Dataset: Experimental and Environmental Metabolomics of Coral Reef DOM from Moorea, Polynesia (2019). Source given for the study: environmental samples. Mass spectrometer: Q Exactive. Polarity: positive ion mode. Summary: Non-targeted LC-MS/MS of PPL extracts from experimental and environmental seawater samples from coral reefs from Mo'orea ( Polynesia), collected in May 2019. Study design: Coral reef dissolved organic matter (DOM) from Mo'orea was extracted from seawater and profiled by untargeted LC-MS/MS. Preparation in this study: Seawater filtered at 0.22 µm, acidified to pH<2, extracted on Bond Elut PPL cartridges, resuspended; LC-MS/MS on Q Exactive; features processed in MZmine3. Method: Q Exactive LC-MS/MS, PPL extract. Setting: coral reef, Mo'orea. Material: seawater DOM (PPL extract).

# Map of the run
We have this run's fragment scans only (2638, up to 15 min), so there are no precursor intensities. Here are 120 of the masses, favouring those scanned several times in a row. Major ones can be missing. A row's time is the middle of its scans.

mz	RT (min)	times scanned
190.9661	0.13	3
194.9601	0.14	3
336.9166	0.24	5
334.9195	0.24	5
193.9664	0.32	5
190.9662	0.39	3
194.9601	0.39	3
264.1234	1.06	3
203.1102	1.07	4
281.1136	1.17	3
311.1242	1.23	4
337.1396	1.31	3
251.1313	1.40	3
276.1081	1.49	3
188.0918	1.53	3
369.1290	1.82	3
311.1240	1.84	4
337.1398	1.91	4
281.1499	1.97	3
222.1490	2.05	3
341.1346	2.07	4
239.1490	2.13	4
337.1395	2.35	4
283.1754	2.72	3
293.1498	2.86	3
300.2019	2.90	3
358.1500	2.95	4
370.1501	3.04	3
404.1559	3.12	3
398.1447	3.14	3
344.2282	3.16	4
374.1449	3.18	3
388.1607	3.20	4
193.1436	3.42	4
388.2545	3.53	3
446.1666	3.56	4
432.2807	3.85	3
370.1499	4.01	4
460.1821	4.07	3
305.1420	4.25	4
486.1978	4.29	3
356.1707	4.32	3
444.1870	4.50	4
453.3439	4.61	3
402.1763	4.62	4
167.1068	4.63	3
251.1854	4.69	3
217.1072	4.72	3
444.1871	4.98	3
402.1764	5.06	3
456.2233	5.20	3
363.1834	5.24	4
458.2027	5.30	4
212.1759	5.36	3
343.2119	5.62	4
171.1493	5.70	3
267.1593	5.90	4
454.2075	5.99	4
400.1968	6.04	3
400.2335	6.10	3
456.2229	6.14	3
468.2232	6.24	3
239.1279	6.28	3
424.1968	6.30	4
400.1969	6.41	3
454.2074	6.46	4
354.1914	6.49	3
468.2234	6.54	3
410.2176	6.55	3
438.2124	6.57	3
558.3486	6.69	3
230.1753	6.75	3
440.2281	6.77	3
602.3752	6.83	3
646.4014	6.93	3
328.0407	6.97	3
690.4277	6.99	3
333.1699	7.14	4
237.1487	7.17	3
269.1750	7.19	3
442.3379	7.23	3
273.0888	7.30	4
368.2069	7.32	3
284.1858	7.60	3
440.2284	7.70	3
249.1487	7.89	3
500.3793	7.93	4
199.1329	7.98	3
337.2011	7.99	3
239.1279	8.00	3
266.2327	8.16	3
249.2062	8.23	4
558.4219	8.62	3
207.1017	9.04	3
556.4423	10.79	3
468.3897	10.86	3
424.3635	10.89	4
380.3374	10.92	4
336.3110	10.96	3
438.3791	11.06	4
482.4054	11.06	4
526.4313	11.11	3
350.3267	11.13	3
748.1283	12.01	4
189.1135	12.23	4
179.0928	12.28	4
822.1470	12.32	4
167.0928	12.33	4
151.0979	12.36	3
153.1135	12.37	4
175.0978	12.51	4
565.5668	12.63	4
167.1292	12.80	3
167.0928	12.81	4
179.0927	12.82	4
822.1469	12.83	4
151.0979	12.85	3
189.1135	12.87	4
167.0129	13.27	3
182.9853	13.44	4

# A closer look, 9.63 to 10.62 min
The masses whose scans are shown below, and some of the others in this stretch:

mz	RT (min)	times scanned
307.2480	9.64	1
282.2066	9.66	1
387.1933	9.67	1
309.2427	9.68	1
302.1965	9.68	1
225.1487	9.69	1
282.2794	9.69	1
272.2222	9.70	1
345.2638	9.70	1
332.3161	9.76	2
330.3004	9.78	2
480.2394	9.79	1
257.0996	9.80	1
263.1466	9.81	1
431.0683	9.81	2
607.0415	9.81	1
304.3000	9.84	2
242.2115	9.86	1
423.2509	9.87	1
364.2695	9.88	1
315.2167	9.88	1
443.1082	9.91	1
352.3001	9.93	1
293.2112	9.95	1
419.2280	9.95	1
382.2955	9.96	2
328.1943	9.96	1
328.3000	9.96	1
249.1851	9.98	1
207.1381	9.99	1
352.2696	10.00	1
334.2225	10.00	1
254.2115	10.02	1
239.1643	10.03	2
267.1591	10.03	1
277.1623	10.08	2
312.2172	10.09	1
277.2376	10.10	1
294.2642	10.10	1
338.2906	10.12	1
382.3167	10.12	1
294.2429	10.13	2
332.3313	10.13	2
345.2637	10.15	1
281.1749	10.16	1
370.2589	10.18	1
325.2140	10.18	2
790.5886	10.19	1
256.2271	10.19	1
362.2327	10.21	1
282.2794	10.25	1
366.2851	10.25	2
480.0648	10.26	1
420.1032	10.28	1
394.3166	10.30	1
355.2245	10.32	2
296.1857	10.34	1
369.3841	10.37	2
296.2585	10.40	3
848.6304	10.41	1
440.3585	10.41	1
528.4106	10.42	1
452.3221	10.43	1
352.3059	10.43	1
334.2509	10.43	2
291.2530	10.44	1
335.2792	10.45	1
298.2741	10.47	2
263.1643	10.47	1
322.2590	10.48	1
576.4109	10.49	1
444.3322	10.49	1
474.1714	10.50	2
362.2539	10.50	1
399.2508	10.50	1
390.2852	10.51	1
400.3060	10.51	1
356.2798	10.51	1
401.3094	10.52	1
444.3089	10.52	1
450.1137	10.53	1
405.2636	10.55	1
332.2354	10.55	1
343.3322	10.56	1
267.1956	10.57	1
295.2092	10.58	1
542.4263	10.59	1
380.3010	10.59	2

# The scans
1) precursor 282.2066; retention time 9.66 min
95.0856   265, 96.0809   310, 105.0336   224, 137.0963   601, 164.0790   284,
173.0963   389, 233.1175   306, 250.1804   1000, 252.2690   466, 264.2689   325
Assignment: Tentative composition C16H28NO3+. Estimated probability 0.84.
Peaks: m/z 95.0856 C7H11+; m/z 96.0809 C6H10N+; m/z 105.0336 C7H5O+; m/z 137.0963 C9H13O+; m/z 250.1804 C15H24NO2+ loss of CH4O

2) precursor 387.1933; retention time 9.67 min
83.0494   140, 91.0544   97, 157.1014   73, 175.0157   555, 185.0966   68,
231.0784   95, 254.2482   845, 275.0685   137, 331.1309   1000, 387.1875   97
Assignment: Ion C21H27N2O5+, likely [M+H]+ of C21H26N2O5; structure open. Much of the strong signal is not assigned to this ion.

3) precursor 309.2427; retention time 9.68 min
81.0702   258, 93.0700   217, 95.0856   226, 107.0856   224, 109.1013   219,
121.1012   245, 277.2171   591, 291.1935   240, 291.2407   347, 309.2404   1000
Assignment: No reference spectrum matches. No confident formula. Precursor loses CH4O to 277.2171. Small ions: 121.1012 C9H13+, 109.1013 C8H13+, 107.0856 C8H11+, 95.0856 C7H11+, 93.0700 C7H9+, 81.0702 C6H9+.

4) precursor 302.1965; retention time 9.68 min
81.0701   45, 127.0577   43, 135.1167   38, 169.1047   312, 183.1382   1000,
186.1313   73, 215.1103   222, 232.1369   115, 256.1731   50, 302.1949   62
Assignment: Tentative composition C15H28NO5+. Another ion of the same compound would help confirm this. Estimated probability 0.72.
Peaks: m/z 81.0701 C6H9+; m/z 183.1382 C11H19O2+; m/z 302.1949 C15H28NO5+ (precursor)

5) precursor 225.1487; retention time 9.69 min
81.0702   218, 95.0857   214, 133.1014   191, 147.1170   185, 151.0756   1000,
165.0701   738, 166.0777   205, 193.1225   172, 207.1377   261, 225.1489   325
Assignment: Ion C13H21O3+, likely [M+H]+ of C13H20O3; structure open. Estimated probability 0.78.
Peaks: m/z 81.0702 C6H9+; m/z 95.0857 C7H11+; m/z 133.1014 C10H13+ loss of C3H8O3; m/z 147.1170 C11H15+ loss of C2H6O3; m/z 151.0756 C9H11O2+ loss of C4H10O; m/z 193.1225 C12H17O2+ loss of CH4O; m/z 207.1377 C13H19O2+ loss of H2O; m/z 225.1489 C13H21O3+ (precursor)

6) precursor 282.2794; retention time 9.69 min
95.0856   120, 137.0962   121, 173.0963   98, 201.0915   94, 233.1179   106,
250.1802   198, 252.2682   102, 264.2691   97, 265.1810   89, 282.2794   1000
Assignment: Ion formula C18H36NO+; adduct and structure open. Estimated probability 1.00.
Peaks: m/z 95.0856 C7H11+; m/z 137.0962 C9H13O+; m/z 252.2682 C17H34N+ loss of CH2O; m/z 264.2691 C18H34N+ loss of H2O; m/z 282.2794 C18H36NO+ (precursor)

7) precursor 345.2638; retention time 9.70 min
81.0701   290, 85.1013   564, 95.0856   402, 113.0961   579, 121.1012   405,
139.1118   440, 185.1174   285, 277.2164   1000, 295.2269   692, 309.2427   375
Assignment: Tentatively the lipid FA 18:1;O3 methyl ester (C19H36O5, [M+H]+). Estimated probability 0.54.
Peaks: m/z 81.0701 C6H9+; m/z 85.1013 C6H13+; m/z 95.0856 C7H11+; m/z 113.0961 C7H13O+; m/z 121.1012 C9H13+; m/z 139.1118 C9H15O+; m/z 185.1174 C10H17O3+; m/z 277.2164 C18H29O2+; m/z 295.2269 C18H31O3+; m/z 309.2427 C19H33O3+ loss of 2 H2O

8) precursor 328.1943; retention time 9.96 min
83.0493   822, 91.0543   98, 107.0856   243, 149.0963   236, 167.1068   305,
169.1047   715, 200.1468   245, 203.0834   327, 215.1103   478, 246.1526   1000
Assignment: Ion formula C17H30NO3S+; adduct and structure open. Estimated probability 0.96.
Peaks: m/z 83.0493 C5H7O+; m/z 91.0543 C7H7+; m/z 107.0856 C8H11+; m/z 149.0963 C10H13O+; m/z 167.1068 C10H15O2+; m/z 169.1047 C10H17S+; m/z 200.1468 C11H22NS+; m/z 215.1103 C11H19O2S+; m/z 246.1526 C12H24NO2S+ loss of C5H6O

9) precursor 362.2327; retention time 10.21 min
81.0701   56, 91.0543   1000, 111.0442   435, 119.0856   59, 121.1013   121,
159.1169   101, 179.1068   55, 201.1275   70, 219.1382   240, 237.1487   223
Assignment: Ion C21H32NO4+, likely [M+NH4]+ of C21H28O4; structure open. Estimated probability 0.98.
Peaks: m/z 81.0701 C6H9+; m/z 91.0543 C7H7+; m/z 111.0442 C6H7O2+; m/z 119.0856 C9H11+; m/z 121.1013 C9H13+; m/z 159.1169 C12H15+; m/z 179.1068 C11H15O2+; m/z 201.1275 C14H17O+; m/z 219.1382 C14H19O2+; m/z 237.1487 C14H21O3+

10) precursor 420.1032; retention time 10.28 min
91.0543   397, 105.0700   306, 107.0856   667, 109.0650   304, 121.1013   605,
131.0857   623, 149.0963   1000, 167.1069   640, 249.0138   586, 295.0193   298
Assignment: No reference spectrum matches. Ranked ion formulas (unconfirmed): C18H18N3O9+, score 0.10. Small ions: 167.1069 C10H15O2+, 149.0963 C10H13O+, 131.0857 C10H11+, 121.1013 C9H13+, 109.0650 C7H9O+, 107.0856 C8H11+, 105.0700 C8H9+, 91.0543 C7H7+. Possible markers: 91.0543 (benzyl or tropylium).

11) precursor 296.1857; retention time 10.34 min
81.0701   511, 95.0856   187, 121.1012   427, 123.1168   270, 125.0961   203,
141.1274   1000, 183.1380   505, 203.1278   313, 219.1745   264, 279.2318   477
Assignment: Ion formula C16H26NO4+; adduct and structure open. Estimated probability 0.98.
Peaks: m/z 81.0701 C6H9+; m/z 95.0856 C7H11+; m/z 121.1012 C9H13+; m/z 123.1168 C9H15+; m/z 125.0961 C8H13O+; m/z 141.1274 C9H17O+; m/z 183.1380 C11H19O2+; m/z 203.1278 C10H19O4+ loss of C6H7N; m/z 219.1745 C15H23O+ loss of CH3NO3
Ranked candidates for C16H22O4 [M+NH4]+: 10-oxo-10-phenoxydecanoic acid, O=C(O)CCCCCCCCC(=O)Oc1ccccc1 27%; bis(prop-1-ynyl) decanedioate, CC#COC(=O)CCCCCCCCC(=O)OC#CC 6%; none of these 67%

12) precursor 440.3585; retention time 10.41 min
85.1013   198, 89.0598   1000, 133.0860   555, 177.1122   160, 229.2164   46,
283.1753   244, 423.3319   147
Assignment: Ion C22H50NO7+, likely [M+NH4]+ of C22H46O7; structure open. Estimated probability 0.99. Class: Organooxygen compounds.
Peaks: m/z 85.1013 C6H13+; m/z 89.0598 C4H9O2+; m/z 133.0860 C6H13O3+; m/z 177.1122 C8H17O4+; m/z 229.2164 C14H29O2+; m/z 283.1753 C12H27O7+; m/z 423.3319 C22H47O7+ loss of NH3
Ranked candidates for C22H46O7 [M+NH4]+: CCCCCCCCCCOCCOCCOCCOCCOCCOCCO 45%; CC(C)CCCCCCCOCCOCCOCCOCCOCCOCCO 6%; none of these 49%

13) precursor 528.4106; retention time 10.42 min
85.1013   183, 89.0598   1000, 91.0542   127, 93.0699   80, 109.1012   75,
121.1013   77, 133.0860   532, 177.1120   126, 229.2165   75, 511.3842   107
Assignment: Ion C26H58NO9+, likely [M+NH4]+ of C26H54O9; structure open. Estimated probability 0.96. Class: Organooxygen compounds.
Peaks: m/z 85.1013 C6H13+; m/z 89.0598 C4H9O2+; m/z 91.0542 C7H7+; m/z 93.0699 C7H9+; m/z 109.1012 C8H13+; m/z 121.1013 C9H13+; m/z 133.0860 C6H13O3+; m/z 177.1120 C8H17O4+; m/z 229.2165 C14H29O2+; m/z 511.3842 C26H55O9+ loss of NH3
Ranked candidates for C26H54O9 [M+NH4]+: CCCCCCCCCCOCCOCCOCCOCCOCCOCCOCCOCCO 46%; CC(C)CCCCCCCOCCOCCOCCOCCOCCOCCOCCOCCO 5%; none of these 49%

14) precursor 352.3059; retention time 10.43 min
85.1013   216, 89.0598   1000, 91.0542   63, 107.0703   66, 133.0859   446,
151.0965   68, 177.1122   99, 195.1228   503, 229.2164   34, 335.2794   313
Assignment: Ion C18H42NO5+, likely [M+NH4]+ of C18H38O5; structure open. Estimated probability 0.99. Class: Organooxygen compounds.
Peaks: m/z 85.1013 C6H13+; m/z 91.0542 C7H7+; m/z 107.0703 C4H11O3+; m/z 151.0965 C6H15O4+; m/z 195.1228 C8H19O5+; m/z 335.2794 C18H39O5+ loss of NH3
Ranked candidates for C18H38O5 [M+NH4]+: 2-[2-[2-(2-decoxyethoxy)ethoxy]ethoxy]ethanol, CCCCCCCCCCOCCOCCOCCOCCO 37%; 2-[2-[2-[2-(8-methylnonoxy)ethoxy]ethoxy]ethoxy]ethanol, CC(C)CCCCCCCOCCOCCOCCOCCO 5%; none of these 58%

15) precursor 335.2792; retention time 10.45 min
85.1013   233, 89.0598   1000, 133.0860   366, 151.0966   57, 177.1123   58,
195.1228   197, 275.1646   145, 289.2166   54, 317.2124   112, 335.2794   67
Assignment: Elutes with scan 14, and together they fit one molecule, C18H38O5, as [M+NH4]+ there and [M+H]+ here. So this ion is probably C18H39O5+.
Peaks: m/z 85.1013 C6H13+; m/z 151.0966 C6H15O4+; m/z 195.1228 C8H19O5+; m/z 335.2794 C18H39O5+ (precursor)

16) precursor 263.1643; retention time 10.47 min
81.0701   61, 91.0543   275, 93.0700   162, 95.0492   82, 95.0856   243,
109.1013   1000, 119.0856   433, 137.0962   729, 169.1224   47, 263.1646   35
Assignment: Ion formula C16H23O3+; adduct and structure open. Estimated probability 1.00.
Peaks: m/z 81.0701 C6H9+; m/z 91.0543 C7H7+; m/z 93.0700 C7H9+; m/z 95.0492 C6H7O+; m/z 95.0856 C7H11+; m/z 109.1013 C8H13+; m/z 119.0856 C9H11+; m/z 137.0962 C9H13O+; m/z 169.1224 C10H17O2+ loss of C6H6O; m/z 263.1646 C16H23O3+ (precursor)

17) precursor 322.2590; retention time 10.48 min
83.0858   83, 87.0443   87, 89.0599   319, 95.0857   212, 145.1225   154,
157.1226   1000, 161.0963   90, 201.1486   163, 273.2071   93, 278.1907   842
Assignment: Ion C16H36NO5+, likely [M+NH4]+ of C16H32O5; structure open. Estimated probability 0.95.
Peaks: m/z 83.0858 C6H11+; m/z 87.0443 C4H7O2+; m/z 89.0599 C4H9O2+; m/z 95.0857 C7H11+; m/z 145.1225 C8H17O2+; m/z 157.1226 C9H17O2+; m/z 161.0963 C11H13O+; m/z 273.2071 C15H29O4+

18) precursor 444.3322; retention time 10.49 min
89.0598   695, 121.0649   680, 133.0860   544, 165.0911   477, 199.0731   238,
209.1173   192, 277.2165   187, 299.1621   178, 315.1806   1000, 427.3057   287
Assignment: [M+NH4]+ of C24H42O6, probably CC(C)(C)CC(C)(C)c1ccc(OCCOCCOCCOCCOCCO)cc1. Estimated probability 0.75. Class: Benzene and substituted derivatives.
Peaks: m/z 121.0649 C8H9O+; m/z 165.0911 C10H13O2+; m/z 209.1173 C12H17O3+; m/z 315.1806 C16H27O6+ from *c1ccc(OCCOCCOCCOCCOCCO)cc1; m/z 427.3057 C24H43O6+ loss of NH3
Ranked candidates for C24H42O6 [M+NH4]+: CC(C)(C)CC(C)(C)c1ccc(OCCOCCOCCOCCOCCO)cc1 75%; none of these 25%

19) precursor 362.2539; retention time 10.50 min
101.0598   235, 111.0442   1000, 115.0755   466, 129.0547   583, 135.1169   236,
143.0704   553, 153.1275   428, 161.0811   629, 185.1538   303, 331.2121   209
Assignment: Ion formula C18H36NO6+; adduct and structure open. Estimated probability 1.00. Class: Fatty Acyls.
Peaks: m/z 101.0598 C5H9O2+; m/z 111.0442 C6H7O2+; m/z 115.0755 C6H11O2+; m/z 129.0547 C6H9O3+; m/z 135.1169 C10H15+; m/z 143.0704 C7H11O3+; m/z 153.1275 C10H17O+; m/z 161.0811 C7H13O4+; m/z 185.1538 C11H21O2+; m/z 331.2121 C17H31O6+ loss of CH5N

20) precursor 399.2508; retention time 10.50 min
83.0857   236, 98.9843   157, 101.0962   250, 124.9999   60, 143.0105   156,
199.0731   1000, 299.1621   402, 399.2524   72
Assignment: Neutral formula C18H39O7P ([M+H]+); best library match Tri(butoxyethyl)phosphate, SMILES CCCCOCCOP(=O)(OCCOCCCC)OCCOCCCC. Compound class: Organic acids and derivatives > Organic phosphoric acids and derivatives.
Peaks: m/z 83.0857 C6H11+; m/z 98.9843 H4O4P+; m/z 101.0962 C6H13O+ from *CCOCCCC; m/z 124.9999 C2H6O4P+; m/z 143.0105 C2H8O5P+; m/z 199.0731 C6H16O5P+; m/z 299.1621 C12H28O6P+ from *OP(=O)(OCCOCCCC)OCCOCCCC; m/z 399.2524 C18H40O7P+ (precursor)

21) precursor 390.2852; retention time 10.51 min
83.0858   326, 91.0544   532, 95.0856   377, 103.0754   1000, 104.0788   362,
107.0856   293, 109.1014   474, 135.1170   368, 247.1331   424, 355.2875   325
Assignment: Tentative composition C20H40NO6+. Estimated probability 0.72.
Peaks: m/z 83.0858 C6H11+; m/z 91.0544 C7H7+; m/z 95.0856 C7H11+; m/z 103.0754 C5H11O2+; m/z 107.0856 C8H11+; m/z 109.1014 C8H13+; m/z 135.1170 C10H15+

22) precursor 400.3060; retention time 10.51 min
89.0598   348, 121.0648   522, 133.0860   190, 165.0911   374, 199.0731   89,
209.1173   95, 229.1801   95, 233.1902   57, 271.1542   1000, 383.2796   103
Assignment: Ion formula C22H42NO5+; adduct and structure open. Estimated probability 1.00.
Peaks: m/z 121.0648 C8H9O+; m/z 165.0911 C10H13O2+; m/z 209.1173 C12H17O3+; m/z 229.1801 C13H25O3+; m/z 271.1542 C14H23O5+; m/z 383.2796 C22H39O5+ loss of NH3

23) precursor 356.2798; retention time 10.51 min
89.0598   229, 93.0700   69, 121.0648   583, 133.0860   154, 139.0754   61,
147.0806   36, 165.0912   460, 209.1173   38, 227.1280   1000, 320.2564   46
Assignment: Ion formula C20H38NO4+; adduct and structure open. Estimated probability 1.00. Class: Benzene and substituted derivatives.
Peaks: m/z 93.0700 C7H9+; m/z 121.0648 C8H9O+; m/z 139.0754 C8H11O2+; m/z 165.0912 C10H13O2+; m/z 227.1280 C12H19O4+

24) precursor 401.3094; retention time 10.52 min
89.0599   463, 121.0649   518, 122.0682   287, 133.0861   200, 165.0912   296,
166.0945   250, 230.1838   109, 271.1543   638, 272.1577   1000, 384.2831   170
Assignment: Ion C22H42NO5+, likely [M+NH4]+ of C22H38O5; structure open. What was isolated is the M+1 isotope of that ion. Estimated probability 0.92.

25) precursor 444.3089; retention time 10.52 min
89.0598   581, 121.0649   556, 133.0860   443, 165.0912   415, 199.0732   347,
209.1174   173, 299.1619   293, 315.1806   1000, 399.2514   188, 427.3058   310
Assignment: Tentative composition C20H47NO7P+. This scan alone may not settle the call. Estimated probability 0.83.
Peaks: m/z 89.0598 C4H9O2+; m/z 121.0649 C8H9O+; m/z 133.0860 C6H13O3+; m/z 165.0912 C10H13O2+; m/z 199.0732 C6H16O5P+; m/z 209.1174 C12H17O3+; m/z 299.1619 C12H28O6P+; m/z 399.2514 C18H40O7P+ loss of C2H7N

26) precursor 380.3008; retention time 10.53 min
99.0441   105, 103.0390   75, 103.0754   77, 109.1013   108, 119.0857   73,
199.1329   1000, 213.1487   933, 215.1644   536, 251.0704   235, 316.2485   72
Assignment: Ion C19H42NO6+, likely [M+NH4]+ of C19H38O6; structure open. Much of the strong signal is not assigned to this ion.

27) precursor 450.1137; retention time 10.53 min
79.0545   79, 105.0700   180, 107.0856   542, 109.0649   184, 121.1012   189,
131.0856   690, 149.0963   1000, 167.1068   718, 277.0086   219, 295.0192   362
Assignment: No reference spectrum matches. Ranked ion formulas (unconfirmed): C28H17FNO4+, score 0.15; C22H25ClNO5S+, score 0.13. Small ions: 167.1068 C10H15O2+, 149.0963 C10H13O+, 131.0856 C10H11+, 121.1012 C9H13+, 109.0649 C7H9O+, 107.0856 C8H11+, 105.0700 C8H9+, 79.0545 C6H7+.

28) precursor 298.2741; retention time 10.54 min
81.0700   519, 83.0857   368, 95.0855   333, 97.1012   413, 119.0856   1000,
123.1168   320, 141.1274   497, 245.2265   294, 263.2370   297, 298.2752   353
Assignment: Ion formula C18H36NO2+; adduct and structure open. Estimated probability 1.00. Class: Fatty Acyls.
Peaks: m/z 81.0700 C6H9+; m/z 83.0857 C6H11+; m/z 95.0855 C7H11+; m/z 97.1012 C7H13+; m/z 119.0856 C9H11+; m/z 123.1168 C9H15+; m/z 141.1274 C9H17O+; m/z 245.2265 C18H29+ loss of 2 H2O + NH3; m/z 263.2370 C18H31O+ loss of H2O + NH3; m/z 298.2752 C18H36NO2+ (precursor)

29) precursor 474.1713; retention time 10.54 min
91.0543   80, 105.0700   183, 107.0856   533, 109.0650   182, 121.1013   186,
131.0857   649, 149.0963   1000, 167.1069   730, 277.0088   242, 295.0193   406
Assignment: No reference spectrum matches. No confident formula. Small ions: 167.1069 C10H15O2+, 149.0963 C10H13O+, 131.0857 C10H11+, 121.1013 C9H13+, 109.0650 C7H9O+, 107.0856 C8H11+, 105.0700 C8H9+, 91.0543 C7H7+.

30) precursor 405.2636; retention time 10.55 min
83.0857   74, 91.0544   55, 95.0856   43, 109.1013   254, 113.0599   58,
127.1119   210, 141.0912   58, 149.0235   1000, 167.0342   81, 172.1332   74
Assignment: Ion C24H37O5+, likely [M+H]+ of C24H36O5; structure open. Estimated probability 0.95. Class: Benzene and substituted derivatives.
Peaks: m/z 83.0857 C6H11+; m/z 91.0544 C7H7+; m/z 95.0856 C7H11+; m/z 109.1013 C8H13+; m/z 113.0599 C6H9O2+; m/z 127.1119 C8H15O+; m/z 141.0912 C8H13O2+; m/z 149.0235 C8H5O3+; m/z 167.0342 C8H7O4+
Ranked candidates for C24H36O5 [M+H]+: 2-O-octanoyl 1-O-octyl benzene-1,2-dicarboxylate, CCCCCCCCOC(=O)c1ccccc1C(=O)OC(=O)CCCCCCC 7%; CCCCC(CC)COC(=O)c1ccccc1C(=O)OCC(CC)CCC(C)=O (in silico) 5%; CCCCCCCCOC(=O)c1ccccc1C(=O)OCCCCCCCC=O (in silico) 3%; none of these 85%

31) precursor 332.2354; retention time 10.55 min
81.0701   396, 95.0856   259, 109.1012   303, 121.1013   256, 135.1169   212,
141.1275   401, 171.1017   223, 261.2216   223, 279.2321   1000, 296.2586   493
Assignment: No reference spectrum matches. No confident formula. Precursor loses HCl to 296.2586. Small ions: 141.1275 C9H17O+, 135.1169 C10H15+, 121.1013 C9H13+, 109.1012 C8H13+, 95.0856 C7H11+, 81.0701 C6H9+.

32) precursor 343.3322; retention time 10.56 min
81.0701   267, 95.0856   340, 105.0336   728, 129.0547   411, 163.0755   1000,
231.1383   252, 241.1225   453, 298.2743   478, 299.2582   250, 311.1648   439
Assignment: Tentative composition C20H43N2O2+. The call may need more than this one scan.

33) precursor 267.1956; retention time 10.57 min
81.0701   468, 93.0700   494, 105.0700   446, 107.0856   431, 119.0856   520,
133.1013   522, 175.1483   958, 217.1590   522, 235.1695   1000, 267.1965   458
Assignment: Ion formula C16H27O3+; adduct and structure open. Estimated probability 1.00.
Peaks: m/z 81.0701 C6H9+; m/z 93.0700 C7H9+; m/z 105.0700 C8H9+; m/z 107.0856 C8H11+; m/z 119.0856 C9H11+; m/z 133.1013 C10H13+; m/z 175.1483 C13H19+ loss of C3H8O3; m/z 217.1590 C15H21O+; m/z 235.1695 C15H23O2+ loss of CH4O; m/z 267.1965 C16H27O3+ (precursor)

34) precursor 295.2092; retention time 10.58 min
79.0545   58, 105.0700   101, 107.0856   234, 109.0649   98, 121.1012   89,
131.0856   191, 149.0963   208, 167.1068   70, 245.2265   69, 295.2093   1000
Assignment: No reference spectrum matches. Ranked ion formulas (unconfirmed): C18H31OS+, score 0.36. Small ions: 149.0963 C10H13O+, 121.1012 C9H13+, 109.0649 C7H9O+, 107.0856 C8H11+, 105.0700 C8H9+, 79.0545 C6H7+.

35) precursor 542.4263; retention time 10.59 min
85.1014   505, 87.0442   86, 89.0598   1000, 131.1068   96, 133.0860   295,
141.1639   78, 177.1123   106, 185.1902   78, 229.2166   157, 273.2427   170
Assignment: [M+NH4]+ of C27H56O9; a weak lead is CCCCCCCCCCCOCCOCCOCCOCCOCCOCCOCCOCCO or something close to it. Estimated probability 0.50. Class: Organooxygen compounds.
Peaks: m/z 85.1014 C6H13+; m/z 87.0442 C4H7O2+; m/z 89.0598 C4H9O2+; m/z 131.1068 C7H15O2+; m/z 133.0860 C6H13O3+; m/z 141.1639 C10H21+; m/z 177.1123 C8H17O4+; m/z 185.1902 C12H25O+; m/z 229.2166 C14H29O2+; m/z 273.2427 C16H33O3+

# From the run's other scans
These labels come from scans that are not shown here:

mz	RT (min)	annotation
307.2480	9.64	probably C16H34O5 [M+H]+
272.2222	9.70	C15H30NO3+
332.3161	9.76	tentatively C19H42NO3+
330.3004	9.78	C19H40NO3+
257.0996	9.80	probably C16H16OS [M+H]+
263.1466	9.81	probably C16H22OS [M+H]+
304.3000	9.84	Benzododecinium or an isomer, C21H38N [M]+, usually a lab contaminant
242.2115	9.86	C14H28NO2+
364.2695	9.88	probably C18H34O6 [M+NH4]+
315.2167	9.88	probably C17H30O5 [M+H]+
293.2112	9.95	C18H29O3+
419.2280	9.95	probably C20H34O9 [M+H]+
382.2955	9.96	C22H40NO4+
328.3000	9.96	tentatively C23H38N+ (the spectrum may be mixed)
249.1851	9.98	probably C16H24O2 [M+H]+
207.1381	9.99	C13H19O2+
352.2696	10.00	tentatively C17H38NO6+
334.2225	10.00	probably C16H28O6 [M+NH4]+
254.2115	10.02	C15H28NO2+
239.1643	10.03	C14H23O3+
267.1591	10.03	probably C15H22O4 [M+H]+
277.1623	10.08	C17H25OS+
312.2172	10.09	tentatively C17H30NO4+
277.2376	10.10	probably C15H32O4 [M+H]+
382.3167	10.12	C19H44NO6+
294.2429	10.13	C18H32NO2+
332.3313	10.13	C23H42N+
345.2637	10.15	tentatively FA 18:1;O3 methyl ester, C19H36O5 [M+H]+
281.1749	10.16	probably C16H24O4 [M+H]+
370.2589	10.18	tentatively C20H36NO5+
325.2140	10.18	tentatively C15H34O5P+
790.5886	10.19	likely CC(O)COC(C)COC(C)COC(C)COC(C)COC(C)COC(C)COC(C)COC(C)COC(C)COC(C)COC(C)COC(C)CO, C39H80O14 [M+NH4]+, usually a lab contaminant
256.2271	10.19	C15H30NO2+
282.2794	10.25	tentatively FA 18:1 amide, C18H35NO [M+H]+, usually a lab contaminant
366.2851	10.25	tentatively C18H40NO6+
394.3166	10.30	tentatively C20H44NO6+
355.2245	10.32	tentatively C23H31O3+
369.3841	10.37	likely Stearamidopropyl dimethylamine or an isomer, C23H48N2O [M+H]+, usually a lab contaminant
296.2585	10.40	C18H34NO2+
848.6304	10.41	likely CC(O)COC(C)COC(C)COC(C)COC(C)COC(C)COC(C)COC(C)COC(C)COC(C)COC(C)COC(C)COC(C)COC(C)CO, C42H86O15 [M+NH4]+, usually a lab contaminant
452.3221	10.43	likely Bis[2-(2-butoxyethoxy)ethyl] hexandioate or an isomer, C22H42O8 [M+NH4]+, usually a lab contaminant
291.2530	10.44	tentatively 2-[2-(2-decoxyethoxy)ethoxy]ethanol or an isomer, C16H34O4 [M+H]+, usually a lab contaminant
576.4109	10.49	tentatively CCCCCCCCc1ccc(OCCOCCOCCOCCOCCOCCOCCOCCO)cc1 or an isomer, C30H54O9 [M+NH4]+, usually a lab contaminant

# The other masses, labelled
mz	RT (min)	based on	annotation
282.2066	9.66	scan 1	tentatively C16H28NO3+
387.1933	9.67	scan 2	probably C21H26N2O5 [M+H]+ (the spectrum may be mixed)
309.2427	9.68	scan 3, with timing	probably [M+H-2H2O]+ of the molecule that gives 345.2638 (tentatively FA 18:1;O3 methyl ester)
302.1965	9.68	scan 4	tentatively C15H28NO5+
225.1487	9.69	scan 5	probably C13H20O3 [M+H]+
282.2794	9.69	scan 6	C18H36NO+
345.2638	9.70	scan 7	tentatively FA 18:1;O3 methyl ester, C19H36O5 [M+H]+
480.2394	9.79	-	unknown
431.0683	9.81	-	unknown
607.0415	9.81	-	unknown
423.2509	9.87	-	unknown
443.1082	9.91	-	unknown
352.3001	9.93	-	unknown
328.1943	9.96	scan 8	C17H30NO3S+
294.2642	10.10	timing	probably [M+NH4]+ of the molecule that gives 277.2376 (C15H32O4)
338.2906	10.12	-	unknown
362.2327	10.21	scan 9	probably C21H28O4 [M+NH4]+
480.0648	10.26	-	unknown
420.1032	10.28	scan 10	unknown
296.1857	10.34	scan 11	C16H26NO4+
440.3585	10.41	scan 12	probably C22H46O7 [M+NH4]+
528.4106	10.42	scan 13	probably C26H54O9 [M+NH4]+
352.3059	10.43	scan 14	probably C18H38O5 [M+NH4]+
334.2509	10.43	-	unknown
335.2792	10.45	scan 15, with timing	probably [M+H]+ of the molecule that gives 352.3059 (C18H38O5)
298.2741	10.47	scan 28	C18H36NO2+
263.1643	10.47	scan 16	C16H23O3+
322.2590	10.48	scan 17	probably C16H32O5 [M+NH4]+
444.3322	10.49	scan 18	likely CC(C)(C)CC(C)(C)c1ccc(OCCOCCOCCOCCOCCO)cc1, C24H42O6 [M+NH4]+, usually a lab contaminant
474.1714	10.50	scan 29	unknown
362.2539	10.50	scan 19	C18H36NO6+
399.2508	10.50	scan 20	putatively Tri(butoxyethyl)phosphate, C18H39O7P [M+H]+, usually a lab contaminant
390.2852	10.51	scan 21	tentatively C20H40NO6+
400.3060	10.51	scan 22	C22H42NO5+
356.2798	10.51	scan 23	C20H38NO4+
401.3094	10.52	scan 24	perhaps an isotope peak of C22H42NO5+
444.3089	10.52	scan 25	tentatively C20H47NO7P+
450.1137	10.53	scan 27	unknown
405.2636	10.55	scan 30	probably C24H36O5 [M+H]+
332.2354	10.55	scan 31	unknown
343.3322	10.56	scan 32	tentatively C20H43N2O2+
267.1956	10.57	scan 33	C16H27O3+
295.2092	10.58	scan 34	unknown
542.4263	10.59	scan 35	tentatively CCCCCCCCCCCOCCOCCOCCOCCOCCOCCOCCOCCO or an isomer, C27H56O9 [M+NH4]+, usually a lab contaminant
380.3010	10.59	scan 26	probably C19H38O6 [M+NH4]+ (the spectrum may be mixed)

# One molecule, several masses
- At 9.70 min, 2 masses probably come from one molecule, tentatively FA 18:1;O3 methyl ester (C19H36O5): 345.2638 [M+H]+ and 309.2427 [M+H-2H2O]+.
- At 10.10 min, 2 masses probably come from one molecule, C15H32O4: 277.2376 [M+H]+ and 294.2642 [M+NH4]+.
- At 10.43 min, 2 masses probably come from one molecule, C18H38O5: 352.3059 [M+NH4]+ and 335.2792 [M+H]+.